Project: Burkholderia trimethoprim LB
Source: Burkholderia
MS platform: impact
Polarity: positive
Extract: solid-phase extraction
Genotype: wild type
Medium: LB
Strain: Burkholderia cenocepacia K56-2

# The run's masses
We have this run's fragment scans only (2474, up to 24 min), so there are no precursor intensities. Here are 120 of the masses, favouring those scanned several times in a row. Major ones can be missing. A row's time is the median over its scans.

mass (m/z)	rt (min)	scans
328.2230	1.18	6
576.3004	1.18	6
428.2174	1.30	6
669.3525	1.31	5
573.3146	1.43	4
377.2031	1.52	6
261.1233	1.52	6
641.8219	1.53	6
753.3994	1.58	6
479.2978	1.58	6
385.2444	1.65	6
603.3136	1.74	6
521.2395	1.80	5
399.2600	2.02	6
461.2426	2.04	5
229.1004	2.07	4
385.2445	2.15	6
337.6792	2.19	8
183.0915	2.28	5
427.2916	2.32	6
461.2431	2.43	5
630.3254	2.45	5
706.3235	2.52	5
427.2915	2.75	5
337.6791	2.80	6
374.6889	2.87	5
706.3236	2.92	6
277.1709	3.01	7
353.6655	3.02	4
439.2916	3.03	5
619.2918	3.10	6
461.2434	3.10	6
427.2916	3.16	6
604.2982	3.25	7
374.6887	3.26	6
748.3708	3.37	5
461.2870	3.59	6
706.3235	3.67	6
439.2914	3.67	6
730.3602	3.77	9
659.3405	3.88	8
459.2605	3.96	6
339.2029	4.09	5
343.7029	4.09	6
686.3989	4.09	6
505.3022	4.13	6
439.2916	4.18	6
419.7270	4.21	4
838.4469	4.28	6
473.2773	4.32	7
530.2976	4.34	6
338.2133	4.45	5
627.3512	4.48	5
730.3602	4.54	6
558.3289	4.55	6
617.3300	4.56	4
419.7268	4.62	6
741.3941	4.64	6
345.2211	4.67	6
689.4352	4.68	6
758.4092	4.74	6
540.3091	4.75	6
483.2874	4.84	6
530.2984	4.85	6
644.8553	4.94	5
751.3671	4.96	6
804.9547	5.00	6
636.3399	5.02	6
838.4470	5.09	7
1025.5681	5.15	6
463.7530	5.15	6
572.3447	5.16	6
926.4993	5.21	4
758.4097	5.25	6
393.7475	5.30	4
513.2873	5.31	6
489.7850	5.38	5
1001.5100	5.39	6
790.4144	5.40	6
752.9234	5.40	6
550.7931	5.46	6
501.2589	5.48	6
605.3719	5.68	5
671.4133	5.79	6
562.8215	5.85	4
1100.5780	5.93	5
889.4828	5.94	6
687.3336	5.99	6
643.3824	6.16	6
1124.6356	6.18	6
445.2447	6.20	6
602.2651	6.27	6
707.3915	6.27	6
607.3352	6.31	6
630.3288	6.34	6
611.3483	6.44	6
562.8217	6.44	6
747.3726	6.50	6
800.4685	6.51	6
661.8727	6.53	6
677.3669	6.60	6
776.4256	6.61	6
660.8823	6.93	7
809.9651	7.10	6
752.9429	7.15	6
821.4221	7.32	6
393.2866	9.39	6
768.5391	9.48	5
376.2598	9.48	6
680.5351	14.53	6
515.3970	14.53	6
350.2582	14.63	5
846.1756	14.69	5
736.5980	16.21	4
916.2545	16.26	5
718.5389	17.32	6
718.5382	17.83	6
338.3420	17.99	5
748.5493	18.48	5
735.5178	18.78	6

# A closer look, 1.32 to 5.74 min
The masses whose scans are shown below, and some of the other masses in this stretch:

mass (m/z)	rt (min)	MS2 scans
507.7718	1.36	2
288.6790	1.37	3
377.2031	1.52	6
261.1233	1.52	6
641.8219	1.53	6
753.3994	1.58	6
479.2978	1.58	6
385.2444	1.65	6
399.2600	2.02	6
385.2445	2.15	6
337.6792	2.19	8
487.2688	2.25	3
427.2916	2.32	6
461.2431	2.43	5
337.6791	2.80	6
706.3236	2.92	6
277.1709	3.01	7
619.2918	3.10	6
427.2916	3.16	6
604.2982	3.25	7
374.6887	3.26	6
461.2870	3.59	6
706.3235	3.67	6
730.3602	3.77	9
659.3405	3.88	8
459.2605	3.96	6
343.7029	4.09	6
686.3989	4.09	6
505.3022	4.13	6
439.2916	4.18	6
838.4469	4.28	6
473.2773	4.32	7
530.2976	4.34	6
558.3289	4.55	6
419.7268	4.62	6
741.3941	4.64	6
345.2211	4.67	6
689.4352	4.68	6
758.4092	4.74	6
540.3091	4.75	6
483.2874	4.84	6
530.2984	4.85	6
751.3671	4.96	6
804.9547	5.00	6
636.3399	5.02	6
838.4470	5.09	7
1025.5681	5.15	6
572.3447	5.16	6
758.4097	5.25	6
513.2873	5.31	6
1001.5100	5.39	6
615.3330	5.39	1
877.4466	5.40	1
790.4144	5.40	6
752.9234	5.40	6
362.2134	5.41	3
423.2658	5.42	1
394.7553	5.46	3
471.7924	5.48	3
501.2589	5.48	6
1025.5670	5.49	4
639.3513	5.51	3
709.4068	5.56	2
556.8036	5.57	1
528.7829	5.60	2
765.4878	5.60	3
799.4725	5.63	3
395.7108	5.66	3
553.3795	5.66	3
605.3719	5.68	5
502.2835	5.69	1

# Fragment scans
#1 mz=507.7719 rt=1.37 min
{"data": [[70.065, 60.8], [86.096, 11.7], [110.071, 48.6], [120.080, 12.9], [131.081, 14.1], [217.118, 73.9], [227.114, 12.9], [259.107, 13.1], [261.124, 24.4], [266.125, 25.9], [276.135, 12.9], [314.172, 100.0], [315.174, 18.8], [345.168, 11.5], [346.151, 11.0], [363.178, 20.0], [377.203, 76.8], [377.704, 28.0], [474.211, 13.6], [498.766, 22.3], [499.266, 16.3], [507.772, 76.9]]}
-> Low-mass fragments fit 131.081 C5H11N2O2+, 110.071 C5H8N3+, 86.096 C5H12N+, 70.065 C4H8N+.

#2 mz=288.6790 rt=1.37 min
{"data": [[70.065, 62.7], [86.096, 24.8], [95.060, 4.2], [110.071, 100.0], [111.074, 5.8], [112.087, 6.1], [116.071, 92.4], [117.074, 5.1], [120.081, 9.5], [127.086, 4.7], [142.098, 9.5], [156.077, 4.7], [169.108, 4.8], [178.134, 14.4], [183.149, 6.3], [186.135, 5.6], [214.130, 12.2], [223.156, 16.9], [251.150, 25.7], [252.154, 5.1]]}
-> Low-mass fragments fit 86.096 C5H12N+, 70.065 C4H8N+.

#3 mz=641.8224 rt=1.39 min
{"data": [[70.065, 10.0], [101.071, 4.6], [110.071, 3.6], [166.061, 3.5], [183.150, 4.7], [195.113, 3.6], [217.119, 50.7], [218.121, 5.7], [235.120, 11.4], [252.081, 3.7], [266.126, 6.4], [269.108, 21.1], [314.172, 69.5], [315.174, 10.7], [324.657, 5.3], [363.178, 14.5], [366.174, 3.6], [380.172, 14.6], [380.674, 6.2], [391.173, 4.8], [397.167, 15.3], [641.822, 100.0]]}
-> Low-mass fragments fit 110.071 C5H8N3+, 101.071 C4H9N2O+, 70.065 C4H8N+.

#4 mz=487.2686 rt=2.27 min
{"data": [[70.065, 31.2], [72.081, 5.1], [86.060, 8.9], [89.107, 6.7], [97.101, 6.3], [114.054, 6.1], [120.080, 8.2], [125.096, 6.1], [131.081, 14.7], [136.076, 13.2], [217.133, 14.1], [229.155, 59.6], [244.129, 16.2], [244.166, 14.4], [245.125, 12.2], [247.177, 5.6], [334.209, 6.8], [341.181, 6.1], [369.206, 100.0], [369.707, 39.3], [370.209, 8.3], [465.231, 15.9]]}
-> Low-mass fragments fit 136.076 C8H10NO+, 131.081 C5H11N2O2+, 125.096 C8H13O+, 114.054 C5H8NO2+, 97.101 C7H13+, 89.107 C4H13N2+, 86.060 C4H8NO+, 72.081 C4H10N+, 70.065 C4H8N+.

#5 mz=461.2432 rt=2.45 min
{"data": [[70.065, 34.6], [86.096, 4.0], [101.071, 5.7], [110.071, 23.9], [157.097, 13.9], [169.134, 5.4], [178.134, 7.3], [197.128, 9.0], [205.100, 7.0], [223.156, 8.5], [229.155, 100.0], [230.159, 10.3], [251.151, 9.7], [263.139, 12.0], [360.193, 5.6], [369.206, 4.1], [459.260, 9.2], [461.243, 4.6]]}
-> Ion C20H37N4O6S+, likely [M+H]+ of C20H36N4O6S; structure open. Likely class: Carboxylic acids and derivatives.
Assigned peaks: 70.065 C4H8N+; 86.096 C5H12N+; 101.071 C4H9N2O+; 110.071 C5H8N3+; 157.097 C7H13N2O2+; 169.134 C9H17N2O+; 178.134 C10H16N3+; 197.128 C10H17N2O2+; 223.156 C11H19N4O+; 229.155 C11H21N2O3+; 263.139 C14H19N2O3+; 360.193 C16H30N3O4S+ loss of C4H7NO2; 369.206 C15H33N2O6S+ loss of C5H4N2; 461.243 precursor

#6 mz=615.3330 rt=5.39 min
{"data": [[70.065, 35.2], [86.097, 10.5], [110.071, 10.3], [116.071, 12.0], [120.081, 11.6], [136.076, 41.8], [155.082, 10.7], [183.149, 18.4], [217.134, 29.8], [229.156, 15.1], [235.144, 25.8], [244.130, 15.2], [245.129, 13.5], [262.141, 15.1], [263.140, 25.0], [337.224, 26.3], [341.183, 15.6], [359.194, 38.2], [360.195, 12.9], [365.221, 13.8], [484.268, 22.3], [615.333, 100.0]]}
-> Low-mass fragments fit 136.076 C8H10NO+, 116.071 C5H10NO2+, 110.071 C5H8N3+, 86.097 C5H12N+, 70.065 C4H8N+.

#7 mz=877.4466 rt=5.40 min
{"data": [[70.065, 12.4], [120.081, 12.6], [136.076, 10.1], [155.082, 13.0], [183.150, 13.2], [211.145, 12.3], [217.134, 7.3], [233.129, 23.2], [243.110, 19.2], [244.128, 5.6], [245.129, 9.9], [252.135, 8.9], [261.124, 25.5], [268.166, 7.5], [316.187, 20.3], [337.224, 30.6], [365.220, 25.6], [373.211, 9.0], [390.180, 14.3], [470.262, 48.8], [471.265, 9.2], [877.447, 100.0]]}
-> Ion C44H61N8O11+, likely [M+H]+ of C44H60N8O11; structure open.
Assigned peaks: 70.065 C4H8N+; 136.076 C8H10NO+; 155.082 C7H11N2O2+; 211.145 C11H19N2O2+; 217.134 C13H17N2O+; 233.129 C13H17N2O2+; 244.128 C10H18N3O4+; 245.129 C14H17N2O2+; 252.135 C12H18N3O3+; 261.124 C14H17N2O3+; 268.166 C13H22N3O3+; 337.224 C17H29N4O3+; 390.180 C23H24N3O3+; 877.447 precursor

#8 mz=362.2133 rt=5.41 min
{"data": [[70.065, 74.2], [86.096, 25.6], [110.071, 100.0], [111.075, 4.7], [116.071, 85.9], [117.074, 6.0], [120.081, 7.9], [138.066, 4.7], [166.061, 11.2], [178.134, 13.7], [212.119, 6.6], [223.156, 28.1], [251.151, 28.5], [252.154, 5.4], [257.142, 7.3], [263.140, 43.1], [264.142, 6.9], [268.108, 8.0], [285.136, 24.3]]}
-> Low-mass fragments fit 116.071 C5H10NO2+, 110.071 C5H8N3+, 86.096 C5H12N+, 70.065 C4H8N+.

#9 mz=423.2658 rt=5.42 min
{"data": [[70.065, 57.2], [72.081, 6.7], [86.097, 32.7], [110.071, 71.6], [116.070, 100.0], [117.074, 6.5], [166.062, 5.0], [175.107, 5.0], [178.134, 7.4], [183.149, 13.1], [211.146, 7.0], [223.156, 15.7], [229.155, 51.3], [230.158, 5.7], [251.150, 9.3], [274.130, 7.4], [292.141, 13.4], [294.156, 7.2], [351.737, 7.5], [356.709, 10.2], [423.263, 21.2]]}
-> Low-mass fragments fit 116.070 C5H10NO2+, 110.071 C5H8N3+, 86.097 C5H12N+, 72.081 C4H10N+, 70.065 C4H8N+.

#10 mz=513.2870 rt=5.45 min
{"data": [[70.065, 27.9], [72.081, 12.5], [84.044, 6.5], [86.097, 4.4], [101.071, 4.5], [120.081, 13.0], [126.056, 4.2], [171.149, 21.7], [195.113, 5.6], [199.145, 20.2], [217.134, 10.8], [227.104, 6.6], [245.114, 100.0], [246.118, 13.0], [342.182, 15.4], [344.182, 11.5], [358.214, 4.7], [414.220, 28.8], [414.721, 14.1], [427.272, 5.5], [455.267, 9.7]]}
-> Low-mass fragments fit 171.149 C9H19N2O+, 84.044 C4H6NO+, 72.081 C4H10N+, 70.065 C4H8N+.

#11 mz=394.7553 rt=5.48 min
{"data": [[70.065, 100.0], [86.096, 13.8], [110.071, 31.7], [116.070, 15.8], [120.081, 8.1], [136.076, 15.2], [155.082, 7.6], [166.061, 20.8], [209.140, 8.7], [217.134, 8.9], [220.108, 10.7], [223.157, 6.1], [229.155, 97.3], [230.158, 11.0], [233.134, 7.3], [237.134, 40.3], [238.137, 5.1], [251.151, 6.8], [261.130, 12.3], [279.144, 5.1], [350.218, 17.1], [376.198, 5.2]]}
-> Low-mass fragments fit 155.082 C7H11N2O2+, 136.076 C8H10NO+, 116.070 C5H10NO2+, 110.071 C5H8N3+, 86.096 C5H12N+, 70.065 C4H8N+.

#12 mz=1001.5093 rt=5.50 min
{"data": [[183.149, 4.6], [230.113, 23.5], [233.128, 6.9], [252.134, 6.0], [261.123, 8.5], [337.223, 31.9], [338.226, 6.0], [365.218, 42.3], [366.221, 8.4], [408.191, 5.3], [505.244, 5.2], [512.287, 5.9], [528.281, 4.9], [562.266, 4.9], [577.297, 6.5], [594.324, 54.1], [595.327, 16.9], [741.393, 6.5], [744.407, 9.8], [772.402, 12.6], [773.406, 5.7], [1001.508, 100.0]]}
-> Tentatively CCC(C)C(NC(=O)C1CCCN1C(=O)CNC(=O)C1CCCN1C(=O)C(Cc1ccccc1)NC(=O)C1CCCN1C(=O)C(N)Cc1ccc(O)cc1)C(=O)N1CCCC1C(=O)NC(CC(N)=O)C(=O)O or a related isomer (C50H68N10O12, [M+H]+). Likely class: Carboxylic acids and derivatives.
Assigned peaks: 230.113 C9H16N3O4+; 233.128 C13H17N2O2+; 252.134 C12H18N3O3+; 261.123 C14H17N2O3+; 1001.508 precursor
Possible structures for C50H68N10O12 [M+H]+ (probability): CCC(C)C(NC(=O)C1CCCN1C(=O)CNC(=O)C1CCCN1C(=O)C(Cc1ccccc1)NC(=O)C1CCCN1C(=O)C(N)Cc1ccc(O)cc1)C(=O)N1CCCC1C(=O)NC(CC(N)=O)C(=O)O, p=0.38; other, p=0.62

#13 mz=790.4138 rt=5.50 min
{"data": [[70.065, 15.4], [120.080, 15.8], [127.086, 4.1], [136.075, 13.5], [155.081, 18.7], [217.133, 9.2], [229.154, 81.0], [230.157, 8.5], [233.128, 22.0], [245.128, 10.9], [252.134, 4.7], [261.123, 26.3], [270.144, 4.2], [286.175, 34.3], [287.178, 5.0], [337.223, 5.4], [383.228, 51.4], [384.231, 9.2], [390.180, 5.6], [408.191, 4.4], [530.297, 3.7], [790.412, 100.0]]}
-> Likely CCC(C)C(NC(=O)C1CCCN1C(=O)CNC(=O)C1CCCN1C(=O)C(Cc1ccccc1)NC(=O)C1CCCN1C(=O)C(N)Cc1ccc(O)cc1)C(=O)O or a close isomer (C41H55N7O9, [M+H]+).
Assigned peaks: 70.065 C4H8N+; 127.086 C6H11N2O+; 136.075 C8H10NO+; 155.081 C7H11N2O2+; 217.133 C13H17N2O+; 229.154 C11H21N2O3+; 233.128 C13H17N2O2+; 245.128 C14H17N2O2+; 252.134 C12H18N3O3+; 261.123 C14H17N2O3+; 270.144 C12H20N3O4+; 286.175 C13H24N3O4+; 390.180 C23H24N3O3+; 408.191 C23H26N3O4+; 530.297 C27H40N5O6+; 790.412 precursor

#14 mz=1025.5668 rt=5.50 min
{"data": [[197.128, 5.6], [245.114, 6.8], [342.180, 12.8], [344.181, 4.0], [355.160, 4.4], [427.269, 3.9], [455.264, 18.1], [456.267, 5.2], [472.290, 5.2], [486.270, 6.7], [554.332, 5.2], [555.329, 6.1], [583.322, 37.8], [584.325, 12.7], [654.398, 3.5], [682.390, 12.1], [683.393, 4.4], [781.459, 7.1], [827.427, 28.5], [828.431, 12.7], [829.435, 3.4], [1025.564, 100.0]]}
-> Unassigned.

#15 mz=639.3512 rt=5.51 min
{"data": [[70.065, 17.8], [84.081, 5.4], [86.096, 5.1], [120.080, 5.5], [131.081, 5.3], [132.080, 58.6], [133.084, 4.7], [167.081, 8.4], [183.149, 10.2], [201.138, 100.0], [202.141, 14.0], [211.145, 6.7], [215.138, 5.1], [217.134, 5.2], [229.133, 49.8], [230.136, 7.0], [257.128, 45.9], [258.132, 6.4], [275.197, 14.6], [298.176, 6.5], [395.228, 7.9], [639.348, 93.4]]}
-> Ion C33H47N6O7+, likely [M+H]+ of C33H46N6O7; structure open.
Assigned peaks: 70.065 C4H8N+; 84.081 C5H10N+; 86.096 C5H12N+; 131.081 C5H11N2O2+; 132.080 C9H10N+; 167.081 C8H11N2O2+; 201.138 C13H17N2+; 217.134 C13H17N2O+; 229.133 C14H17N2O+; 257.128 C15H17N2O2+; 298.176 C14H24N3O4+; 395.228 C19H31N4O5+

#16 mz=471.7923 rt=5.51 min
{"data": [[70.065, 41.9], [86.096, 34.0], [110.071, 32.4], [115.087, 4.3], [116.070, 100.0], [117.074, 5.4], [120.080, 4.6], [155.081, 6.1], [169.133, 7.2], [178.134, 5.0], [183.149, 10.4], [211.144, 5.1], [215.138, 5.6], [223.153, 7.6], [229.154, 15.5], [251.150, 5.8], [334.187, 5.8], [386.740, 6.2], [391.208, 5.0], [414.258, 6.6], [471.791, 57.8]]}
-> Low-mass fragments fit 169.133 C9H17N2O+, 116.070 C5H10NO2+, 110.071 C5H8N3+, 86.096 C5H12N+, 70.065 C4H8N+.

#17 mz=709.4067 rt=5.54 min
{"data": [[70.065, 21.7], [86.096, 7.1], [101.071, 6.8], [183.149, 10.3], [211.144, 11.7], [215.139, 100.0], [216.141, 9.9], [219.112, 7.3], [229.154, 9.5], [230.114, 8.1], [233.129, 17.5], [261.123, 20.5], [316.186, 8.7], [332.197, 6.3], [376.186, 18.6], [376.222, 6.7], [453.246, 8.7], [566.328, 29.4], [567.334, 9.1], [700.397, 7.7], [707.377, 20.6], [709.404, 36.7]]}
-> Low-mass fragments fit 101.071 C4H9N2O+, 86.096 C5H12N+, 70.065 C4H8N+.

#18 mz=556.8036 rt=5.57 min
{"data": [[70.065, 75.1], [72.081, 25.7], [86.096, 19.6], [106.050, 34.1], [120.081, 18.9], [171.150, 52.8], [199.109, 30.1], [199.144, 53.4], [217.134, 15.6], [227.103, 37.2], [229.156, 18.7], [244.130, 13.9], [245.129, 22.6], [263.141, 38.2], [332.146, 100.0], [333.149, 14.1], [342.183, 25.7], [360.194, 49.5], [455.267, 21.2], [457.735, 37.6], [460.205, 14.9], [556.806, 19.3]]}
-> Low-mass fragments fit 106.050 C3H8NO3+, 86.096 C5H12N+, 72.081 C4H10N+, 70.065 C4H8N+.

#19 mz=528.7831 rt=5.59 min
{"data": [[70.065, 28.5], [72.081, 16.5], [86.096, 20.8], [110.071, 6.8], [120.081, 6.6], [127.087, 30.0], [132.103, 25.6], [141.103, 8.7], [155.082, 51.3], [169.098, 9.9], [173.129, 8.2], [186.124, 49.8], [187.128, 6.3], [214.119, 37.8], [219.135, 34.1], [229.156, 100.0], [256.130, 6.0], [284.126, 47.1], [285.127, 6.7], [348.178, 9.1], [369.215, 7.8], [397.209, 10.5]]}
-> Low-mass fragments fit 141.103 C7H13N2O+, 127.087 C6H11N2O+, 110.071 C5H8N3+, 86.096 C5H12N+, 72.081 C4H10N+, 70.065 C4H8N+.

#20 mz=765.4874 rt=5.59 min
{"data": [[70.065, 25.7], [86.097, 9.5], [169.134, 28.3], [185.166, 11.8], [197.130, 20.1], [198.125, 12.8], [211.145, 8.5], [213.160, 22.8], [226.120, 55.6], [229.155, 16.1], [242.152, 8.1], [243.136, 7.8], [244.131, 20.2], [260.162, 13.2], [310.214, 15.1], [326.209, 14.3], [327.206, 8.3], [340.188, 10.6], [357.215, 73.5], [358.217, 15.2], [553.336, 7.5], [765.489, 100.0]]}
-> Ion C37H65N8O9+, likely [M+H]+ of C37H64N8O9; structure open.
Assigned peaks: 70.065 C4H8N+; 86.097 C5H12N+; 169.134 C9H17N2O+; 211.145 C11H19N2O2+; 213.160 C11H21N2O2+; 226.120 C12H18O4+•; 229.155 C11H21N2O3+; 243.136 C12H15N6+; 244.131 C11H14N7+; 260.162 C12H18N7+; 326.209 C17H24N7+; 327.206 C20H27N2O2+; 340.188 C17H22N7O+; 357.215 C17H25N8O+; 765.489 precursor

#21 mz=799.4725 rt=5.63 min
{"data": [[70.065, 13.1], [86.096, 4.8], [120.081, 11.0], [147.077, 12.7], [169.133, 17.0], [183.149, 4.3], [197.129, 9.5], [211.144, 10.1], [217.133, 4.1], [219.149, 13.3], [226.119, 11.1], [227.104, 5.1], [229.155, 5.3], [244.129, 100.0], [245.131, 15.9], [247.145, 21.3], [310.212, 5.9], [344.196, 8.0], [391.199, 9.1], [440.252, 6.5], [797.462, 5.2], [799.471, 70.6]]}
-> Ion C40H63N8O9+, likely [M+H]+ of C40H62N8O9; structure open. Likely class: Carboxylic acids and derivatives.
Assigned peaks: 70.065 C4H8N+; 86.096 C5H12N+; 147.077 C5H11N2O3+; 169.133 C9H17N2O+; 197.129 C10H17N2O2+; 211.144 C11H19N2O2+; 217.133 C13H17N2O+; 219.149 C13H19N2O+; 226.119 C10H16N3O3+; 227.104 C11H11N6+; 229.155 C11H21N2O3+; 247.145 C14H19N2O2+; 310.212 C16H28N3O3+; 344.196 C19H26N3O3+; 799.471 precursor

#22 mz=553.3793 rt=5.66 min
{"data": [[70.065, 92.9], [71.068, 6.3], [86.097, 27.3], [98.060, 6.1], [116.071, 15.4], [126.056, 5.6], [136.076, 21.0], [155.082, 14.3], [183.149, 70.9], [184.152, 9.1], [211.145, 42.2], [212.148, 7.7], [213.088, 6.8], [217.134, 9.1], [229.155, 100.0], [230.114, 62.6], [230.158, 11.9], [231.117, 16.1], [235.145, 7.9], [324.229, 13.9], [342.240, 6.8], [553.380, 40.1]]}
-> Ion C28H50N5O6+, likely [M+H]+ of C28H49N5O6; structure open. The selected precursor is its M+1 isotope peak.

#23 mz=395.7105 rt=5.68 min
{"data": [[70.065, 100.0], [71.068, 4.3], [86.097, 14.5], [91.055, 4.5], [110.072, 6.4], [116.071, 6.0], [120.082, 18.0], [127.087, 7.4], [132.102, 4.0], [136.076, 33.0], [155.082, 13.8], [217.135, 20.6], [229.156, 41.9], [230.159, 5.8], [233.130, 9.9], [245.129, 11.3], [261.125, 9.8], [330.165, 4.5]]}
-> Low-mass fragments fit 136.076 C8H10NO+, 127.087 C6H11N2O+, 116.071 C5H10NO2+, 86.097 C5H12N+, 70.065 C4H8N+.

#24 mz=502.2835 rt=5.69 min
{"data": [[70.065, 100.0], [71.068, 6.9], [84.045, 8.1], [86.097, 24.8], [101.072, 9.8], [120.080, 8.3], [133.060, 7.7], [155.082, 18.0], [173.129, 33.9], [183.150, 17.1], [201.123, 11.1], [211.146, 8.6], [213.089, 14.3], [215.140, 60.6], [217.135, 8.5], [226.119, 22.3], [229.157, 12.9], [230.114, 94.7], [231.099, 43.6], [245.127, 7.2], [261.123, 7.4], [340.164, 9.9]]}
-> Low-mass fragments fit 86.097 C5H12N+, 84.045 C4H6NO+, 70.065 C4H8N+.

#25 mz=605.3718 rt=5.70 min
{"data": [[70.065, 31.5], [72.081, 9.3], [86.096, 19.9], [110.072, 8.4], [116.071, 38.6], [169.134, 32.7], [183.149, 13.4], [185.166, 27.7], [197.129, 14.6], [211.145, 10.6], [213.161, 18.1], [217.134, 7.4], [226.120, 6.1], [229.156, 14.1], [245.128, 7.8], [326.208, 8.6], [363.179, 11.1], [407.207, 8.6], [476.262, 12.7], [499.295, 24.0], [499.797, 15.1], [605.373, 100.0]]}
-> Low-mass fragments fit 169.134 C9H17N2O+, 116.071 C5H10NO2+, 86.096 C5H12N+, 72.081 C4H10N+, 70.065 C4H8N+.

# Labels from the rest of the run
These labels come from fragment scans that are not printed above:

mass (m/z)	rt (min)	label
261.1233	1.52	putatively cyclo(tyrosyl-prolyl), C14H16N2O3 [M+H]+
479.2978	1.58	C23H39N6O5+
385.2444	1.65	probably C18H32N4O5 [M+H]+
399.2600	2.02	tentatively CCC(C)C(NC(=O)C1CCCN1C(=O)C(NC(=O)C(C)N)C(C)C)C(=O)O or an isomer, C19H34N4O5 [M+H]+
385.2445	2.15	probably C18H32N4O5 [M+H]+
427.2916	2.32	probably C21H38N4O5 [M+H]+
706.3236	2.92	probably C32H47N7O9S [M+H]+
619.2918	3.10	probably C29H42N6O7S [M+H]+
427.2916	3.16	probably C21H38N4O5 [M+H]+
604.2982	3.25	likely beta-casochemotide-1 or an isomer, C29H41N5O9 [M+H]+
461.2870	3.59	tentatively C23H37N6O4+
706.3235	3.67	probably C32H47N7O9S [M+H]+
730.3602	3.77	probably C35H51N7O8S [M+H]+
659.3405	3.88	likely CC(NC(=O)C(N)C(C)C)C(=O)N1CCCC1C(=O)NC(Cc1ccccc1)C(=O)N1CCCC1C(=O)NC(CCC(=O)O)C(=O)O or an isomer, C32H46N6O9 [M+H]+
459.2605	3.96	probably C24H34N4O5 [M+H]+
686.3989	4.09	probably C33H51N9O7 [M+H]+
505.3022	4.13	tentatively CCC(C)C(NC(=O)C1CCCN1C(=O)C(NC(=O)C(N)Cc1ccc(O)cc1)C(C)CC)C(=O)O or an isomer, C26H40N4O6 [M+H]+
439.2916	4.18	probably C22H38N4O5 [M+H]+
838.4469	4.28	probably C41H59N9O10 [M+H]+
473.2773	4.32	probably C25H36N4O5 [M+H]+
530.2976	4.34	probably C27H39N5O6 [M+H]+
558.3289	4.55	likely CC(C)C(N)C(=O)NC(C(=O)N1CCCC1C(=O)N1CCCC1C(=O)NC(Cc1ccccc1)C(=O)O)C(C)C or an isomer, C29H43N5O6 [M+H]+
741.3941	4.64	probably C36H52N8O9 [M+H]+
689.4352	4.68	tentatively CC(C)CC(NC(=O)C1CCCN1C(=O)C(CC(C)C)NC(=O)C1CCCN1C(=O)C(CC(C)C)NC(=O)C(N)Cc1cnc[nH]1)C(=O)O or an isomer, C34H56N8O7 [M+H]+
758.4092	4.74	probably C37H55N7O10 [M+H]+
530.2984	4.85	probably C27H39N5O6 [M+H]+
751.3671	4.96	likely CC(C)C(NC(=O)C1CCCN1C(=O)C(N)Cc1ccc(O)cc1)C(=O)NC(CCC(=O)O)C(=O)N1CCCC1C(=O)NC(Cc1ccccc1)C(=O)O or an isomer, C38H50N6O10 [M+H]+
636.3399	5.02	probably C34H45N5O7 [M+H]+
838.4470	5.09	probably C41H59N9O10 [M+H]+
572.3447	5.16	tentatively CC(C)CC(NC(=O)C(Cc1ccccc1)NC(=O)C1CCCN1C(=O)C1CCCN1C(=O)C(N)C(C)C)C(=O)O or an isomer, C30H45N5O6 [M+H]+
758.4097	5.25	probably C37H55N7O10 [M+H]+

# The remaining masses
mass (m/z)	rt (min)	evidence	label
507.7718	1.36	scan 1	not assigned
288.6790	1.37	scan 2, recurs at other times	not assigned (perhaps background, or a peak's tail)
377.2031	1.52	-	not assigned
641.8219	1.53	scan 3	not assigned
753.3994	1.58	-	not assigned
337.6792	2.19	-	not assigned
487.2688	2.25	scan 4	not assigned
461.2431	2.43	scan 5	probably C20H36N4O6S [M+H]+
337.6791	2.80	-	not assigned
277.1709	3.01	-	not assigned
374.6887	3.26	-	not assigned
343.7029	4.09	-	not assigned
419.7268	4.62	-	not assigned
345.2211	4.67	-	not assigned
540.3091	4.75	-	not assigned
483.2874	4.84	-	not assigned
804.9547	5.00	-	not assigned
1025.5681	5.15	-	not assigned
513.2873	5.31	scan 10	not assigned
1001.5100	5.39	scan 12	tentatively CCC(C)C(NC(=O)C1CCCN1C(=O)CNC(=O)C1CCCN1C(=O)C(Cc1ccccc1)NC(=O)C1CCCN1C(=O)C(N)Cc1ccc(O)cc1)C(=O)N1CCCC1C(=O)NC(CC(N)=O)C(=O)O or an isomer, C50H68N10O12 [M+H]+
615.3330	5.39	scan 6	not assigned
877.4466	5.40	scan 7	probably C44H60N8O11 [M+H]+
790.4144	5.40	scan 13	likely CCC(C)C(NC(=O)C1CCCN1C(=O)CNC(=O)C1CCCN1C(=O)C(Cc1ccccc1)NC(=O)C1CCCN1C(=O)C(N)Cc1ccc(O)cc1)C(=O)O or an isomer, C41H55N7O9 [M+H]+
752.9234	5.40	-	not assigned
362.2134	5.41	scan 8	not assigned
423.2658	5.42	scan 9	not assigned
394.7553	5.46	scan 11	not assigned
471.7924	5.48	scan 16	not assigned
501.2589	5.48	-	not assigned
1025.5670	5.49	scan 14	not assigned
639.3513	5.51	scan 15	probably C33H46N6O7 [M+H]+
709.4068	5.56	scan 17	not assigned
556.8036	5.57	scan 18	not assigned
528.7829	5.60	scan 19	not assigned
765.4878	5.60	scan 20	probably C37H64N8O9 [M+H]+
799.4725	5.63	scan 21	probably C40H62N8O9 [M+H]+
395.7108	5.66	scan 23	not assigned
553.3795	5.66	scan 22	perhaps an isotope peak of C28H50N5O6+
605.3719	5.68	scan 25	not assigned
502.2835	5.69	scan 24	not assigned